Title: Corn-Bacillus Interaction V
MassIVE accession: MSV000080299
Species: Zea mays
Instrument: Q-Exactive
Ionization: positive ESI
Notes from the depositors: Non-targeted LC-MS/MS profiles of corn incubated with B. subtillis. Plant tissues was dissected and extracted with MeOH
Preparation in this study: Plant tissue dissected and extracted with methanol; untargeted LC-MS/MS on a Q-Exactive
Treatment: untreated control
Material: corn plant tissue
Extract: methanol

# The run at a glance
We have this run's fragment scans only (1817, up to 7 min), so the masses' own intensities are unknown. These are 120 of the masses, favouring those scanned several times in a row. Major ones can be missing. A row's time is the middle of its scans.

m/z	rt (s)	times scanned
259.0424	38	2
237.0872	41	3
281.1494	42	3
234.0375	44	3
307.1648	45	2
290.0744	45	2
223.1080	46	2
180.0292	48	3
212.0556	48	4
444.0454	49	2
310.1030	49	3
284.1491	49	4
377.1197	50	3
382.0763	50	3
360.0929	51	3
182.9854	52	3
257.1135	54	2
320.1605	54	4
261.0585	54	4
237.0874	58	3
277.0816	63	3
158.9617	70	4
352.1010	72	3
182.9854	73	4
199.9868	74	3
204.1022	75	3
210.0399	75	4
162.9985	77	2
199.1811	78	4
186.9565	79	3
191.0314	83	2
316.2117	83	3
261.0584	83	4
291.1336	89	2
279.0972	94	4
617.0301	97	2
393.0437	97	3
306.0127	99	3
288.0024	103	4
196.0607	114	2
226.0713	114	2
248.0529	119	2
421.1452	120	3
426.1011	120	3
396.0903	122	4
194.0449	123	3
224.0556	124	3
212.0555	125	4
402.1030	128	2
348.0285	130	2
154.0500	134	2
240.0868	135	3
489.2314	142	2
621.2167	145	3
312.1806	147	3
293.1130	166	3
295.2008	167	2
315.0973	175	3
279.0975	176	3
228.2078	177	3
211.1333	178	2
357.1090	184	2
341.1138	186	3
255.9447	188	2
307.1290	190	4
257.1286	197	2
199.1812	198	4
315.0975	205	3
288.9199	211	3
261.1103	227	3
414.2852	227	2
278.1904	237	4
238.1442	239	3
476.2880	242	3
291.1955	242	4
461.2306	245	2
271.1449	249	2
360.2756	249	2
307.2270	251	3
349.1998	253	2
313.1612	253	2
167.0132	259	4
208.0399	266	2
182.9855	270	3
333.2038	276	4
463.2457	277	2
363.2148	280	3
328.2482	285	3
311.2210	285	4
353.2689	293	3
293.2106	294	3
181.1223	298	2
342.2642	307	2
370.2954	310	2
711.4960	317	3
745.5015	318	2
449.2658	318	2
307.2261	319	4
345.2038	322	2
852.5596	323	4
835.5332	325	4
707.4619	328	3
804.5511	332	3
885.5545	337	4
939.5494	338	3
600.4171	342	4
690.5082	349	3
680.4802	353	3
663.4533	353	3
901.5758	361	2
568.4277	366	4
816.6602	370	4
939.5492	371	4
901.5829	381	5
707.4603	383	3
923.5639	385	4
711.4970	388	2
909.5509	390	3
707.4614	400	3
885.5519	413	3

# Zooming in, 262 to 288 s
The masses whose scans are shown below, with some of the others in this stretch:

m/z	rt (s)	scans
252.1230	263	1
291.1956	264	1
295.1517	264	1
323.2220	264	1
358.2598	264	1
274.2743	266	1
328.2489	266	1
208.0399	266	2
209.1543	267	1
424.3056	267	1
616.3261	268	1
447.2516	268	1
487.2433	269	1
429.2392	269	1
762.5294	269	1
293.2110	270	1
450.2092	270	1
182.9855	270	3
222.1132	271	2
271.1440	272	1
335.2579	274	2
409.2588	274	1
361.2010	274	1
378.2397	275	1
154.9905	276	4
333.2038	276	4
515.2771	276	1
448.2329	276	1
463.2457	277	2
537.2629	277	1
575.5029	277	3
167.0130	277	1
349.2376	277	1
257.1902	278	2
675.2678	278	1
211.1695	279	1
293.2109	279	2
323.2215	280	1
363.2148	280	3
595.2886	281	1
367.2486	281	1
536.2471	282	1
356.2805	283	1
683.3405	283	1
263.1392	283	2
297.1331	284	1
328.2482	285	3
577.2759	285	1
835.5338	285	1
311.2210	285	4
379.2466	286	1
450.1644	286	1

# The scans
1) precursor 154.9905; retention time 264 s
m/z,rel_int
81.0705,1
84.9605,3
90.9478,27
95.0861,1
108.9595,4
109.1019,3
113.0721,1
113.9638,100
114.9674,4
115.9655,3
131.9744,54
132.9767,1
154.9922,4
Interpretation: Likely inorganic or metal-containing ion.

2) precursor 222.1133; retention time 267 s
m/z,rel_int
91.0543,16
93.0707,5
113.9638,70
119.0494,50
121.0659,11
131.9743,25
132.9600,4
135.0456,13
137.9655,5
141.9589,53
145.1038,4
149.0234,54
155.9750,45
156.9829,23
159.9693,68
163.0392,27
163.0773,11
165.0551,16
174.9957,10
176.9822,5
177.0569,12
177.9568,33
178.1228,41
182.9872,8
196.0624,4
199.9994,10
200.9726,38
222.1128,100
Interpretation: Losses from the precursor: CO2 to 178.1228, C3H9N to 163.0392. Composition C12H16NO3+; not identified further. This scan alone may not settle the call. Some main peaks are unassigned, so the spectrum may be mixed.

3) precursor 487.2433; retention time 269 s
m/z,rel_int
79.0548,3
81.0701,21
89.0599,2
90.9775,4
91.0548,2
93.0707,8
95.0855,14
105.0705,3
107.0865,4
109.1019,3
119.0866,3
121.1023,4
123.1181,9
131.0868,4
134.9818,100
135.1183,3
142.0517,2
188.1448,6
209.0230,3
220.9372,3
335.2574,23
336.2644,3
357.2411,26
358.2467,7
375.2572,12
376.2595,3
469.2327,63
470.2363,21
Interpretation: Losses from the precursor: H2O to 469.2327. Ion formula probably C22H41NaO8P+.

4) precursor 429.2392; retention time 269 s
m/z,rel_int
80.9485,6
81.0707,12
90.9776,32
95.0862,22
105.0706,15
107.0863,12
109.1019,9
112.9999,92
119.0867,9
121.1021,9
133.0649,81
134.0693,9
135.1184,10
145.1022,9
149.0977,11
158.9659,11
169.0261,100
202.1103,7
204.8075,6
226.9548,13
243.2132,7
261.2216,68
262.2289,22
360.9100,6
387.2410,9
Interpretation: Low-mass fragments fit 121.1021 C9H13+, 107.0863 C8H11+, 105.0706 C8H9+, 95.0862 C7H11+, 81.0707 C6H9+. No confident formula. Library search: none.

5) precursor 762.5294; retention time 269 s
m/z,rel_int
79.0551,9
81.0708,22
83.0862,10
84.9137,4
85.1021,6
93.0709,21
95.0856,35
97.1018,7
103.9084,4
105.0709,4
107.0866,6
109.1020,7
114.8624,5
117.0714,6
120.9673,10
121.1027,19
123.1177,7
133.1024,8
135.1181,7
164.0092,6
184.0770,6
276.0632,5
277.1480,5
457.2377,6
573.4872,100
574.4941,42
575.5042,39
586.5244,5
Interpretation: Ion formula probably C40H77NO10P+.

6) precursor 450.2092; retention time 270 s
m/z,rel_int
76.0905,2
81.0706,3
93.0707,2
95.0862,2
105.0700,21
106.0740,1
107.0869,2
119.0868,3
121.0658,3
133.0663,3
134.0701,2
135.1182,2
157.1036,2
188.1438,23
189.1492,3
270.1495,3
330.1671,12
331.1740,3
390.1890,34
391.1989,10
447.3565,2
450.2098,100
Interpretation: Losses from the precursor: C2H4O2 to 390.1890. Low-mass fragments fit 105.0700 C8H9+, 93.0707 C7H9+, 81.0706 C6H9+. No confident formula. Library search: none.

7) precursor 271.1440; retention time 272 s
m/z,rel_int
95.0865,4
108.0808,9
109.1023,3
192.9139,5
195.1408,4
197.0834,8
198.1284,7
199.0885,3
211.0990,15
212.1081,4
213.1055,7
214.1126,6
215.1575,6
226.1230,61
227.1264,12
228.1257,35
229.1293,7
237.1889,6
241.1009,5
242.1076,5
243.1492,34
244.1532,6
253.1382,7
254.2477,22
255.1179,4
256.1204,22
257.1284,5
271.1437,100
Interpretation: C16H19N2O2+; most likely C16H18N2O2 as [M+H]+. No structure assigned.

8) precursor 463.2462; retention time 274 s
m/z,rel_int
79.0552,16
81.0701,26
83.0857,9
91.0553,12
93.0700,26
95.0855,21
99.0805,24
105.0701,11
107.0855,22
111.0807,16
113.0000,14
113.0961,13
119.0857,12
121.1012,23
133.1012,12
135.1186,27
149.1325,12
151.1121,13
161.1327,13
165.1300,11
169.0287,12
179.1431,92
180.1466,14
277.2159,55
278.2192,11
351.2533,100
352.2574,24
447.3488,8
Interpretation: Low-mass fragments fit 121.1012 C9H13+, 107.0855 C8H11+, 95.0855 C7H11+, 93.0700 C7H9+, 81.0701 C6H9+. No confident formula. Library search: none.

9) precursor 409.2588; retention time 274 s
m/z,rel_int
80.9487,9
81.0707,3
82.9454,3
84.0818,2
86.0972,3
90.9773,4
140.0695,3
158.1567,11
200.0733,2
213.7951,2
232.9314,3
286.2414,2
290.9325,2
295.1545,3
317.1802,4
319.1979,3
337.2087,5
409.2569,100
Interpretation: Low-mass fragments fit 86.0972 C5H12N+, 81.0707 C6H9+. Commonly read as 86.0972 (leucine or isoleucine immonium), though other structures fit. No confident formula. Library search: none.

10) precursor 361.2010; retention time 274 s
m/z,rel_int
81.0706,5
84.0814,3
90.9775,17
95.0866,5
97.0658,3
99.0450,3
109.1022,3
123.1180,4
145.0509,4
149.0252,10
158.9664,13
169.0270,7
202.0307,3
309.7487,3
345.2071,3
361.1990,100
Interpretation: Low-mass fragments fit 99.0450 C5H7O2+, 97.0658 C6H9O+, 84.0814 C5H10N+, 81.0706 C6H9+. Commonly read as 84.0814 (lysine or pipecolate immonium), though other structures fit. No confident formula. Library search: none.

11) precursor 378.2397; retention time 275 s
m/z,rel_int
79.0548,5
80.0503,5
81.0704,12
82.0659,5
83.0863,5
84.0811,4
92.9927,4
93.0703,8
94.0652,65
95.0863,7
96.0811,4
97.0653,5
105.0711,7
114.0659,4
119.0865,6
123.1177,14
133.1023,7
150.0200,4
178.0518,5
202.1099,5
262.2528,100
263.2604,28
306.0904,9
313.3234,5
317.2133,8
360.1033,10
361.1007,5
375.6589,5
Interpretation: Composition C18H37NO5P+; not identified further.

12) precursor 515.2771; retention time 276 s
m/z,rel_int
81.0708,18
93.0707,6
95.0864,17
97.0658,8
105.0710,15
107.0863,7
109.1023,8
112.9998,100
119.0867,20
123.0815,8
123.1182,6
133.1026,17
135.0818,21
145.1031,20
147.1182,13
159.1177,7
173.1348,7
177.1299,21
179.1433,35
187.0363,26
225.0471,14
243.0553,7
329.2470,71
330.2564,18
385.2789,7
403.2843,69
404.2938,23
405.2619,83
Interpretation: Low-mass fragments fit 159.1177 C12H15+, 107.0863 C8H11+, 95.0864 C7H11+, 93.0707 C7H9+, 81.0708 C6H9+. No confident formula. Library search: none.

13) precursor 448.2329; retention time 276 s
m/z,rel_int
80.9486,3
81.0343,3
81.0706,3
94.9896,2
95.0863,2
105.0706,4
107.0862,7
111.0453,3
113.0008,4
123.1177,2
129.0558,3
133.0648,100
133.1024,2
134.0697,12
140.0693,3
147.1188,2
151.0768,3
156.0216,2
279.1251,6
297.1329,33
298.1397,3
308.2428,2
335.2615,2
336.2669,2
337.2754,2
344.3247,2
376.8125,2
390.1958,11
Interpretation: Fragment formulas: 297.1329 C15H21O6+, 133.0648 C9H9O+, 107.0862 C8H11+. C24H34NO7+; most likely C24H30O7 as [M+NH4]+. No structure assigned. Class: Benzene and substituted derivatives.

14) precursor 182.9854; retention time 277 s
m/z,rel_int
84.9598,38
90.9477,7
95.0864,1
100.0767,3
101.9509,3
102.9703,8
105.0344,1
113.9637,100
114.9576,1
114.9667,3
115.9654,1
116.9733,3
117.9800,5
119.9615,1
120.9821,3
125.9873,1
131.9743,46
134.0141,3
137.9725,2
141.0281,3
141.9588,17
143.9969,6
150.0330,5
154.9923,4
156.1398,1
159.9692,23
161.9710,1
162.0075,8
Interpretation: Likely inorganic or metal-containing ion.

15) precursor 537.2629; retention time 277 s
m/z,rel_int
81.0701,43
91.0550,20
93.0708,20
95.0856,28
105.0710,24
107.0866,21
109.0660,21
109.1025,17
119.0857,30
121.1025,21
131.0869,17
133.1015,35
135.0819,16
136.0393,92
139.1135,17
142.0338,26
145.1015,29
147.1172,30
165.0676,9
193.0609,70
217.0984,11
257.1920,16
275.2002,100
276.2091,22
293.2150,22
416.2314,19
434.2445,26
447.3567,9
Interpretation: Low-mass fragments fit 147.1172 C11H15+, 145.1015 C11H13+, 133.1015 C10H13+, 119.0857 C9H11+, 81.0701 C6H9+. No confident formula. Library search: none.

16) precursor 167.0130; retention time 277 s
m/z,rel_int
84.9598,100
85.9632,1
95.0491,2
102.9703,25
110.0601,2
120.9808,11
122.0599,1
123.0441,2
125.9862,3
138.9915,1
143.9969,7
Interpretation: Likely inorganic or metal-containing ion.

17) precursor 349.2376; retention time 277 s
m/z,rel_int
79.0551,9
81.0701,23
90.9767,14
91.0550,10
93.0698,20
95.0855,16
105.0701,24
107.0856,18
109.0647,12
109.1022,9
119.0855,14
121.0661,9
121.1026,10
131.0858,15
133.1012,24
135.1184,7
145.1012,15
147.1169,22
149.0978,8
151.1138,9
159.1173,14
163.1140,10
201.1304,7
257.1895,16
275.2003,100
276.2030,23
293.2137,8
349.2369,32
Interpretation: Composition C21H33O4+; not identified further.
Possible structures for C21H34O5 [M+H-H2O]+ (probability):
38% CCC=CCC1C(=O)C=CC1CCCCCCCC(=O)OCC(O)CO
62% not listed

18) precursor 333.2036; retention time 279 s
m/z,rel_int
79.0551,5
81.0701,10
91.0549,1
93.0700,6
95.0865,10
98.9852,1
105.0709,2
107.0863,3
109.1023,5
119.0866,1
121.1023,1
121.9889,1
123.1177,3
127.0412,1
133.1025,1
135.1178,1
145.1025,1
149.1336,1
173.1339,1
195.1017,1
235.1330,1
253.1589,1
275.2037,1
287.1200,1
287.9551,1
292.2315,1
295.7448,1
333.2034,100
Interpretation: Fragment formulas: 95.0865 C7H11+, 93.0700 C7H9+, 81.0701 C6H9+, 79.0551 C6H7+. Tentatively the lipid FA 18:3;O2 (C18H30O4, [M+Na]+).

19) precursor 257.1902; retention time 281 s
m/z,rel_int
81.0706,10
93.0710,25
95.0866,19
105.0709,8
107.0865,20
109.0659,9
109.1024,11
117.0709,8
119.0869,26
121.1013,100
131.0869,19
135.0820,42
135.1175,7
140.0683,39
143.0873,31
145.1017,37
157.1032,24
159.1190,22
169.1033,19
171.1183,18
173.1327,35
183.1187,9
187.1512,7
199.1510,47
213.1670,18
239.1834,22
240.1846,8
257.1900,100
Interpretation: Composition C18H25O+; not identified further. This ion alone may not settle the call.

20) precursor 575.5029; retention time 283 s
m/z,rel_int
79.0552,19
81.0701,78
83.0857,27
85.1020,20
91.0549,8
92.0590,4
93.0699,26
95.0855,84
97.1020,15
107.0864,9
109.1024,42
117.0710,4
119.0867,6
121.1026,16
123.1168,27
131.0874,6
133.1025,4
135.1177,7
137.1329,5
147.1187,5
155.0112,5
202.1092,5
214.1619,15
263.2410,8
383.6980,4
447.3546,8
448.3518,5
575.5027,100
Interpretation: Low-mass fragments fit 123.1168 C9H15+, 95.0855 C7H11+, 93.0699 C7H9+, 83.0857 C6H11+, 81.0701 C6H9+. No confident formula. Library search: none.

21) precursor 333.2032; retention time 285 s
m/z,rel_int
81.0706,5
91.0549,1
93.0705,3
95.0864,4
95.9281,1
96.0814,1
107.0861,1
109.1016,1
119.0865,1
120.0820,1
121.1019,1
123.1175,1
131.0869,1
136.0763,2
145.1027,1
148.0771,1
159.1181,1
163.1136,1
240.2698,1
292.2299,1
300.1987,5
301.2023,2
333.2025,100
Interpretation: Low-mass fragments fit 121.1019 C9H13+, 109.1016 C8H13+, 95.0864 C7H11+, 93.0705 C7H9+, 81.0706 C6H9+. No confident formula. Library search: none.

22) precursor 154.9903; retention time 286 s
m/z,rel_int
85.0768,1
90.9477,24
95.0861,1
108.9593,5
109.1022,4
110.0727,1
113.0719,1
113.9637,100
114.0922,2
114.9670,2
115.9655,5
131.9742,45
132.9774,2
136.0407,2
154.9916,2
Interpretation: Likely inorganic or metal-containing ion.

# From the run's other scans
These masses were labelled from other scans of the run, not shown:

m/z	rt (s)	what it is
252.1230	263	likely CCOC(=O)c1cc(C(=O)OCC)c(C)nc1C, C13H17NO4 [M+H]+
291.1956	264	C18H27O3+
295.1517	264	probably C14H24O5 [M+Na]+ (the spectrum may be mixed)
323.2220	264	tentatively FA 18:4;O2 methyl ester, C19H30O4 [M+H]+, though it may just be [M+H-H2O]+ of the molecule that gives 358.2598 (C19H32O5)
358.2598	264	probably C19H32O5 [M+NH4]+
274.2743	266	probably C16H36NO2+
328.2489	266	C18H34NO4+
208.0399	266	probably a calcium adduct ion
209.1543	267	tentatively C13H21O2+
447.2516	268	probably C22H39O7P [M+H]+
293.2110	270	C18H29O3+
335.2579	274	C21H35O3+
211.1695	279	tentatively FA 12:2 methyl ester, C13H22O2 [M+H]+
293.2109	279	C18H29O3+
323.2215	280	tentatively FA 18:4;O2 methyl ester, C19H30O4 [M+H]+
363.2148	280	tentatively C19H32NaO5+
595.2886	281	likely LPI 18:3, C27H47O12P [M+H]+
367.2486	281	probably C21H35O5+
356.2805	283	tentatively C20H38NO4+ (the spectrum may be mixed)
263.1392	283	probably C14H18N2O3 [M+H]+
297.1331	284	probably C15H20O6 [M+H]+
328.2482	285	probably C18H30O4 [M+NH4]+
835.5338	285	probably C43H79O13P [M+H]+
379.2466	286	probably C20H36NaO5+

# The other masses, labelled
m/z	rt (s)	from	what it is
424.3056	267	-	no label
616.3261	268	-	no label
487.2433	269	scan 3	tentatively C22H41NaO8P+
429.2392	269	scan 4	no label
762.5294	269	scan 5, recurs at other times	tentatively C40H77NO10P+ (perhaps background, or a peak's tail)
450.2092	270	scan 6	no label
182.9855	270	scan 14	probably an inorganic or metal-containing ion
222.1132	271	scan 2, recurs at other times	probably C12H16NO3+ (the spectrum may be mixed) (perhaps background, or a peak's tail)
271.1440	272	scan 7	probably C16H18N2O2 [M+H]+
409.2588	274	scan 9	no label
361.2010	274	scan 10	no label
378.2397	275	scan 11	probably C18H37NO5P+
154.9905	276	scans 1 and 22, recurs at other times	probably an inorganic or metal-containing ion (perhaps background, or a peak's tail)
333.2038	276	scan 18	tentatively FA 18:3;O2, C18H30O4 [M+Na]+
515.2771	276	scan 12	no label
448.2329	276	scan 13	probably C24H30O7 [M+NH4]+
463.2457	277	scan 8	no label
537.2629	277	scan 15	no label
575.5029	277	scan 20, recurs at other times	no label (perhaps background, or a peak's tail)
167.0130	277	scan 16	probably an inorganic or metal-containing ion
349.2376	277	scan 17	C21H33O4+
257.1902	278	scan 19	probably C18H25O+
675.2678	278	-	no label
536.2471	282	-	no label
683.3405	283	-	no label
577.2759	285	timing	probably [M+H-H2O]+ of the molecule that gives 595.2886 (likely LPI 18:3)
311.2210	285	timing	probably [M+H]+ of the molecule that gives 328.2482 (C18H30O4)
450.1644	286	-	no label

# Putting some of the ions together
- At 281 s, 2 masses probably come from one molecule, likely LPI 18:3 (C27H47O12P): 595.2886 [M+H]+ and 577.2759 [M+H-H2O]+.
- At 285 s, 2 masses probably come from one molecule, C18H30O4: 328.2482 [M+NH4]+ and 311.2210 [M+H]+.